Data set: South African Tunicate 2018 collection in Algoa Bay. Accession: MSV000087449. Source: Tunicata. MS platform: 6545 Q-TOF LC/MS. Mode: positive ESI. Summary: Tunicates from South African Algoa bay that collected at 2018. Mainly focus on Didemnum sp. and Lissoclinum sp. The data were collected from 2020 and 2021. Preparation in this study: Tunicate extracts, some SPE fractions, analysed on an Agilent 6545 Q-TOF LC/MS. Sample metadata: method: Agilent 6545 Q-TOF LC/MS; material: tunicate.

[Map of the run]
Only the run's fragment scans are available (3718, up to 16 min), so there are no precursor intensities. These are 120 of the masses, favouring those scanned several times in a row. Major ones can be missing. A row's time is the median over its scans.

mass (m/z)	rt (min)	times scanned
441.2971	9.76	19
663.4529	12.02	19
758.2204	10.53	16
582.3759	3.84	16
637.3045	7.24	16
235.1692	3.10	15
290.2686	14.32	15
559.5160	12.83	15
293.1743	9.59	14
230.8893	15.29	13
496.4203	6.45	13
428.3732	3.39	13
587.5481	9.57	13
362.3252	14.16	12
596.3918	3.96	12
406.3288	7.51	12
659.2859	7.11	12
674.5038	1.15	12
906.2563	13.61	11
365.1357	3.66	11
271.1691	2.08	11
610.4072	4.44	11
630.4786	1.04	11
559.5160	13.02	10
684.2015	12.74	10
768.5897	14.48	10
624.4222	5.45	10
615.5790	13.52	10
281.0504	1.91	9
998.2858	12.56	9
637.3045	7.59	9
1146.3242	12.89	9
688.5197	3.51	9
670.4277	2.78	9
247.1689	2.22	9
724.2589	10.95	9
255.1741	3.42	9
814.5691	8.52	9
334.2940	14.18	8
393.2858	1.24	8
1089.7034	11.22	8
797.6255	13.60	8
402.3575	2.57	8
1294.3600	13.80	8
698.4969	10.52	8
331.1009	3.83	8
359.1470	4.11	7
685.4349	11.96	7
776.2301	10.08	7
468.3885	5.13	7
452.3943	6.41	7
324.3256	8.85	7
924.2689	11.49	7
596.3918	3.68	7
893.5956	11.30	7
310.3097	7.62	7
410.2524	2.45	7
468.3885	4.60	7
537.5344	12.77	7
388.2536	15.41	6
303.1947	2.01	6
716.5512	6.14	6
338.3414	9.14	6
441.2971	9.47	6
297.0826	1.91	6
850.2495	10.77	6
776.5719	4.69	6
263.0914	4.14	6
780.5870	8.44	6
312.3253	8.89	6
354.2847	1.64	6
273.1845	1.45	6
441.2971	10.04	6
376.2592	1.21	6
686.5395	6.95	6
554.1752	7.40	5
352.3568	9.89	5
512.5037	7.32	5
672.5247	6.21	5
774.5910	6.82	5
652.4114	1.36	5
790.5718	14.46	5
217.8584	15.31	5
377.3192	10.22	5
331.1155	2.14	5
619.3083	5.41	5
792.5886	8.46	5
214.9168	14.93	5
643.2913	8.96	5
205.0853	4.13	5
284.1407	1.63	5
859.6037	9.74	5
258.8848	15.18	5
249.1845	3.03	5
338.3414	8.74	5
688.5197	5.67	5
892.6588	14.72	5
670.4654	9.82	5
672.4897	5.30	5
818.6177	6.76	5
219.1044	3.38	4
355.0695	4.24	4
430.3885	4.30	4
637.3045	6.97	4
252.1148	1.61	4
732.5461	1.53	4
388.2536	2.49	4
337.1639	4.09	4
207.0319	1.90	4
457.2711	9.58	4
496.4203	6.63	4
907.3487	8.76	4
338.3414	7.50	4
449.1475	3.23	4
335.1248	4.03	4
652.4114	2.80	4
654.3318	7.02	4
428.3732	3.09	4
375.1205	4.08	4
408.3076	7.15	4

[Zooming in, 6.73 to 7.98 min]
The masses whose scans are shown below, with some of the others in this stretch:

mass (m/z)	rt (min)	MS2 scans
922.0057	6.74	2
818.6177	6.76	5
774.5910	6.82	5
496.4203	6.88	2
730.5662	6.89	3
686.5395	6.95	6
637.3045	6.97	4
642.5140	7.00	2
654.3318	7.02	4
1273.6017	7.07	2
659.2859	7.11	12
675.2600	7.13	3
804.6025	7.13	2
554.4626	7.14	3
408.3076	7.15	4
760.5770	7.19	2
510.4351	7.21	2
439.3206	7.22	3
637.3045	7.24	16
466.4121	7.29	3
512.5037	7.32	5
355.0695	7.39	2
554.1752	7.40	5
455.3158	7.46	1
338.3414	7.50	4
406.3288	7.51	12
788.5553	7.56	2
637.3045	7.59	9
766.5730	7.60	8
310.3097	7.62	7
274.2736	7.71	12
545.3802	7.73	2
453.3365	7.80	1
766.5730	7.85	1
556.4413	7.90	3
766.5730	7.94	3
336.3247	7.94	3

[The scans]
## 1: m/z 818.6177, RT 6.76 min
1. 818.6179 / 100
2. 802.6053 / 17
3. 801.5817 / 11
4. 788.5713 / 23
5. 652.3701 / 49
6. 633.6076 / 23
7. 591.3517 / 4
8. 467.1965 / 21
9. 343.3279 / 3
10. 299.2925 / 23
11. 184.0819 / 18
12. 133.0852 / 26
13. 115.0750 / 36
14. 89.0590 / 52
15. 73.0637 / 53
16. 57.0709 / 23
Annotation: Best ion formula, uncertain: C41H88NO14+. A better scan would help confirm this.

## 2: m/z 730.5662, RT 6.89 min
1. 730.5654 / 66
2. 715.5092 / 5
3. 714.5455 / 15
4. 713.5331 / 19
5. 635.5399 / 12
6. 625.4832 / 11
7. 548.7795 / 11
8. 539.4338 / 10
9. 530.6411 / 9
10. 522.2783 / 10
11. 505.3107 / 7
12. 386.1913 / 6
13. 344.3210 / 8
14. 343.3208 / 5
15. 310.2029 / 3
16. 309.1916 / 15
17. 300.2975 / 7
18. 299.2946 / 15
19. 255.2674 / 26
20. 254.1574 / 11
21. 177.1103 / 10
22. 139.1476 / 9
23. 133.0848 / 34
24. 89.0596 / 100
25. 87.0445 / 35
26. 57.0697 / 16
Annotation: Ion C37H80NO12+, likely [M+NH4]+ of C37H76O12; structure open. Estimated probability 0.74. Likely class: Organooxygen compounds.
Structure candidates for C37H76O12 [M+NH4]+, most likely first: CCCCCCCCCCCCCCCOCCOCCOCCOCCOCCOCCOCCOCCOCCOCCOCCO (13%); something else (87%)
Fragment ions: 57.0697 C4H9+; 87.0445 C4H7O2+; 89.0596 C4H9O2+; 139.1476 C10H19+; 255.2674 C17H35O+; 299.2946 C19H39O2+; 309.1916 C14H29O7+; 343.3208 C21H43O3+; 730.5654 precursor

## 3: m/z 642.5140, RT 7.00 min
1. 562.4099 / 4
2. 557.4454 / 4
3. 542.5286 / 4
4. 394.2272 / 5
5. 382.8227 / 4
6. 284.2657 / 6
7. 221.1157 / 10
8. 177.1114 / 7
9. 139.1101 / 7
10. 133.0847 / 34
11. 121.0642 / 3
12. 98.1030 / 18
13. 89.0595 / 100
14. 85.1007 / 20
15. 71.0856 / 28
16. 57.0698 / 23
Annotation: Ion C33H72NO10+, likely [M+NH4]+ of C33H68O10; structure open. A better scan would help confirm this. Estimated probability 0.84.
Fragment ions: 57.0698 C4H9+; 71.0856 C5H11+; 85.1007 C6H13+; 89.0595 C4H9O2+; 177.1114 C8H17O4+

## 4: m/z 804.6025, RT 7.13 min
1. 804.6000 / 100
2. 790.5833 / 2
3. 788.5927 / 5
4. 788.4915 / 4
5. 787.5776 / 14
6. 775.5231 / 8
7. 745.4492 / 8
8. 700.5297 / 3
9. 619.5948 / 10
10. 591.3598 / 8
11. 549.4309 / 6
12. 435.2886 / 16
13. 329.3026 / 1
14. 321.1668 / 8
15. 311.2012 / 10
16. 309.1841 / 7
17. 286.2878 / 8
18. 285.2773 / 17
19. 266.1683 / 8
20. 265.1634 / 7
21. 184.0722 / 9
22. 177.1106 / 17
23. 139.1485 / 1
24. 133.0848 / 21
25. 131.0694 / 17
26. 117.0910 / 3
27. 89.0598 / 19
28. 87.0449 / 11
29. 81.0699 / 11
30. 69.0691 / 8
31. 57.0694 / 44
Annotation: Ion C40H86NO14+, likely [M+NH4]+ of C40H82O14; structure open. A better scan would help confirm this. Estimated probability 0.89.
Structure candidates for C40H82O14 [M+NH4]+, most likely first: CCCCCCCCCCCCCCOCCOCCOCCOCCOCCOCCOCCOCCOCCOCCOCCOCCOCCO (42%); something else (58%)
Fragment ions: 57.0694 C4H9+; 69.0691 C5H9+; 81.0699 C6H9+; 87.0449 C4H7O2+; 89.0598 C4H9O2+; 117.0910 C6H13O2+; 131.0694 C6H11O3+; 265.1634 C12H25O6+; 285.2773 C18H37O2+; 309.1841 C21H25O2+; 311.2012 C21H27O2+; 435.2886 C29H39O3+; 591.3598 C26H55O14+; 787.5776 C40H83O14+; 804.6000 precursor

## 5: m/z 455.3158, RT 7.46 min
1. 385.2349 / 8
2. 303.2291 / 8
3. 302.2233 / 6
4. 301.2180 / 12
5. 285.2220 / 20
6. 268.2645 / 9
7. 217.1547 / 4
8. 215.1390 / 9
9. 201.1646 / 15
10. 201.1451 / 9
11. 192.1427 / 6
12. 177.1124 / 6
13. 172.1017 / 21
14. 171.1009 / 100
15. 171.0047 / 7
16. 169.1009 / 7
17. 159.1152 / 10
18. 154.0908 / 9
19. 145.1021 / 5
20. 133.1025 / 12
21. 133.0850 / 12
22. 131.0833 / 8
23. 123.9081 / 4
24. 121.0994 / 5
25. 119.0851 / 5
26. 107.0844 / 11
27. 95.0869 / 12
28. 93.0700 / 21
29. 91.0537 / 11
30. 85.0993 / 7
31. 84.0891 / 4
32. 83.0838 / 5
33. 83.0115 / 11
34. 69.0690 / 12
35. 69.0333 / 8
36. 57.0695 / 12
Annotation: Best ion formula, uncertain: C29H43O4+. Estimated probability 0.80.
Fragment ions: 57.0695 C4H9+; 69.0333 C4H5O+; 69.0690 C5H9+; 91.0537 C7H7+; 93.0700 C7H9+; 119.0851 C9H11+; 169.1009 C13H13+; 171.1009 C9H15O3+; 201.1646 C15H21+; 285.2220 C20H29O+

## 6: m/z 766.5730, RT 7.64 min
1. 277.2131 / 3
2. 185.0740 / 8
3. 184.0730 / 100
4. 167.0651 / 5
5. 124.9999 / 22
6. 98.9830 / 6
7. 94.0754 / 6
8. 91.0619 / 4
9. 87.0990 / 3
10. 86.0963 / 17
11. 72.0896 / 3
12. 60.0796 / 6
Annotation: [M+H]+ of PC O-36:5, C44H80NO7P (rule-based lipid annotation).
Fragment ions: 86.0963 C5H12N+; 124.9999 C2H6O4P+; 184.0730 C5H15NO4P+

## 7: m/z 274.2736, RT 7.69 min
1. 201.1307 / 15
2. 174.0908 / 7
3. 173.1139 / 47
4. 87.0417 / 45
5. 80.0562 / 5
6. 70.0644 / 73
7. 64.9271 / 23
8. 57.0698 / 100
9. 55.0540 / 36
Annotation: Ion C16H36NO2+, likely [M+H]+ of C16H35NO2; structure open. Estimated probability 0.95.
Structure candidates, most likely first: Lauryldiethanolamine, CCCCCCCCCCCCN(CCO)CCO as [M+H]+ (45%); Ethyl myristate, CCCCCCCCCCCCCC(=O)OCC as [M+NH4]+ (7%); something else (48%)
Fragment ions: 55.0540 C4H7+; 57.0698 C4H9+; 70.0644 C4H8N+

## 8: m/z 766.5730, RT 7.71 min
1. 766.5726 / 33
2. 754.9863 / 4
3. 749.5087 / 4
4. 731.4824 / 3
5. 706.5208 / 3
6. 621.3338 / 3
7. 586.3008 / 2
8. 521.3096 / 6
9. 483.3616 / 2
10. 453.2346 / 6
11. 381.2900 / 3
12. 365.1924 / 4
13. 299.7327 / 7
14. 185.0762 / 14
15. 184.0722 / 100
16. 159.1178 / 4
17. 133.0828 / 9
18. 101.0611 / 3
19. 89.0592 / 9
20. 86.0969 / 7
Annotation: [M+H]+ of PC O-36:5, C44H80NO7P (rule-based lipid annotation).
Fragment ions: 86.0969 C5H12N+; 184.0722 C5H15NO4P+; 766.5726 precursor

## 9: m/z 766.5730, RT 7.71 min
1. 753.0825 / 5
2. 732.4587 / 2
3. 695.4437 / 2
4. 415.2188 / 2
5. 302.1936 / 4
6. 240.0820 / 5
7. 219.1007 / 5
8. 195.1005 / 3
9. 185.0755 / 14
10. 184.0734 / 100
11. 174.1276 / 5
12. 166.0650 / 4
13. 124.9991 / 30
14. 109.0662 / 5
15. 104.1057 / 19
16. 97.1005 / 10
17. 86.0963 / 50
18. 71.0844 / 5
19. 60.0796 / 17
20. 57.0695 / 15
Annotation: ether phosphatidylcholine; PC O-36:5; C44H80NO7P; [M+H]+.
Fragment ions: 57.0695 C4H9+; 86.0963 C5H12N+; 97.1005 C7H13+; 124.9991 C2H6O4P+; 174.1276 C12H16N+; 184.0734 C5H15NO4P+; 219.1007 C13H15O3+

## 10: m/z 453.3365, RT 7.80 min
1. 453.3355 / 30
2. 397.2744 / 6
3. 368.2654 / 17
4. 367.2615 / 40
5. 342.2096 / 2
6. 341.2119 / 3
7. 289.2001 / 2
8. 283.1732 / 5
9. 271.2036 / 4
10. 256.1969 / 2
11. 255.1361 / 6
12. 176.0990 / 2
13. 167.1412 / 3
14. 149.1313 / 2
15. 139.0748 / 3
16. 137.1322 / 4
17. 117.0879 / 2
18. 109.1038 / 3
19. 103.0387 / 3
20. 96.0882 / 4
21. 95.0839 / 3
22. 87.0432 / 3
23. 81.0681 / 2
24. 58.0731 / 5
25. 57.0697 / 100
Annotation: Ion formula C30H45O3+; adduct and structure open. Estimated probability 1.00.
Fragment ions: 57.0697 C4H9+; 367.2615 C25H35O2+; 397.2744 C26H37O3+; 453.3355 precursor

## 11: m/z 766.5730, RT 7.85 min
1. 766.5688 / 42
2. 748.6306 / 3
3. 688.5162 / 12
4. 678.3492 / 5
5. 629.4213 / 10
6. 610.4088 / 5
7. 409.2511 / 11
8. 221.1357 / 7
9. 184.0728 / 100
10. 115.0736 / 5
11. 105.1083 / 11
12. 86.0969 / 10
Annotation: ether phosphatidylcholine; PC O-36:5; C44H80NO7P; [M+H]+. Only the total of carbons and double bonds is known.
Fragment ions: 86.0969 C5H12N+; 184.0728 C5H15NO4P+; 766.5688 precursor

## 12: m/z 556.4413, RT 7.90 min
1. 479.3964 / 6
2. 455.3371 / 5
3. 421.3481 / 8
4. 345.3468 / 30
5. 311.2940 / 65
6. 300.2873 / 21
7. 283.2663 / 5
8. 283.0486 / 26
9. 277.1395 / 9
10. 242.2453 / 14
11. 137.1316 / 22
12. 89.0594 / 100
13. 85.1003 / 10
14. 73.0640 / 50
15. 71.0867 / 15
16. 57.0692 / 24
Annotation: Ion C28H62NO9+, likely [M+NH4]+ of C28H58O9; structure open. Estimated probability 1.00.
Structure candidates for C28H58O9 [M+NH4]+, most likely first: Octaethylene glycol monododecyl ether, CCCCCCCCCCCCOCCOCCOCCOCCOCCOCCOCCOCCO (45%); CCCCCCOCCOCCOCCOCCOCCOCCOCCOCCOCCCCCC (6%); something else (49%)
Fragment ions: 57.0692 C4H9+; 73.0640 C4H9O+; 85.1003 C6H13+; 89.0594 C4H9O2+; 137.1316 C10H17+; 479.3964 C26H55O7+

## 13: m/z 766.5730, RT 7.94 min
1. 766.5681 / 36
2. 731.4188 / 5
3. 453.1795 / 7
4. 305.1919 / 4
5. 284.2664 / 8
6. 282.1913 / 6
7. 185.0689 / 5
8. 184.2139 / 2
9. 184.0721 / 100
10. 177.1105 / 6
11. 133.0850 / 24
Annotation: ether phosphatidylcholine; PC O-36:5; C44H80NO7P; [M+H]+.

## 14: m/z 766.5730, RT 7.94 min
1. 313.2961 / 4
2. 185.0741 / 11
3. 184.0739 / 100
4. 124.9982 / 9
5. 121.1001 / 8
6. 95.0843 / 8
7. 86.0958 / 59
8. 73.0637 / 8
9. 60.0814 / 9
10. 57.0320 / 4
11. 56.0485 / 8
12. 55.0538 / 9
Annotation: [M+H]+ of PC O-36:5, C44H80NO7P (rule-based lipid annotation).
Fragment ions: 55.0538 C4H7+; 56.0485 C3H6N+; 60.0814 C3H10N+; 86.0958 C5H12N+; 184.0739 C5H15NO4P+

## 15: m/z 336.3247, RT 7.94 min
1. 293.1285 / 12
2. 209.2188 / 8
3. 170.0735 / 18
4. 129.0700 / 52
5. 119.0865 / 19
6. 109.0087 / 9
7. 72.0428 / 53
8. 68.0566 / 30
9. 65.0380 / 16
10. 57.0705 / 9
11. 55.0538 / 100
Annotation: Ion formula C22H42NO+; adduct and structure open. A better scan would help confirm this.

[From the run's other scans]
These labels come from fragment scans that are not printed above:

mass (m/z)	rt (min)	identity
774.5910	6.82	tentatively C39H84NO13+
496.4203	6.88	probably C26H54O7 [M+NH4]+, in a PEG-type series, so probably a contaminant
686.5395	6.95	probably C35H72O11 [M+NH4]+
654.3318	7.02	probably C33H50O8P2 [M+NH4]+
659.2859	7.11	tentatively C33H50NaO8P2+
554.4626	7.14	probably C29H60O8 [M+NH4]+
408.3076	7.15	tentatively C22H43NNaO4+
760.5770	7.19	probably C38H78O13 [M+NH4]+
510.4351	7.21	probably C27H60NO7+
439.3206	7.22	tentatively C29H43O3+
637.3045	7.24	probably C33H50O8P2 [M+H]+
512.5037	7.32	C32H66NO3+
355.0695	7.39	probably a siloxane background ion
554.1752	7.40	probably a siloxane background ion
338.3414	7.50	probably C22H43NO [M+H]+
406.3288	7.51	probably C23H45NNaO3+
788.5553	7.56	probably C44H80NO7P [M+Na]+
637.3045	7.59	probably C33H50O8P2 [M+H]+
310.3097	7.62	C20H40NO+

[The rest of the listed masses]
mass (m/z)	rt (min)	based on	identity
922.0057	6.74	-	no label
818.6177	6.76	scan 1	tentatively C41H88NO14+
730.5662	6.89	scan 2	probably C37H76O12 [M+NH4]+
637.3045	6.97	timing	probably [M+H]+ of the molecule that gives 654.3318 (C33H50O8P2)
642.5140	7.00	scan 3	probably C33H68O10 [M+NH4]+
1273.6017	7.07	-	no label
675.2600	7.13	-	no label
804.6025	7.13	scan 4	probably C40H82O14 [M+NH4]+
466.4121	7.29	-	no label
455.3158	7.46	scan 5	tentatively C29H43O4+
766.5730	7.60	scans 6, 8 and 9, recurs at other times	PC O-36:5, C44H80NO7P [M+H]+ (perhaps background, or a peak's tail)
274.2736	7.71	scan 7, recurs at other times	probably C16H35NO2 [M+H]+ (perhaps background, or a peak's tail)
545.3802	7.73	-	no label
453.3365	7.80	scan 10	C30H45O3+
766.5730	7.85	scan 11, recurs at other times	PC O-36:5, C44H80NO7P [M+H]+ (perhaps background, or a peak's tail)
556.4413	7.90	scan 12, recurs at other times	probably C28H58O9 [M+NH4]+ (perhaps background, or a peak's tail)
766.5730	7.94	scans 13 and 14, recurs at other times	PC O-36:5, C44H80NO7P [M+H]+ (perhaps background, or a peak's tail)
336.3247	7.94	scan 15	probably C22H42NO+

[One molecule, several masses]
- At 7.02 min, 2 masses probably come from one molecule, C33H50O8P2: 654.3318 [M+NH4]+ and 637.3045 [M+H]+.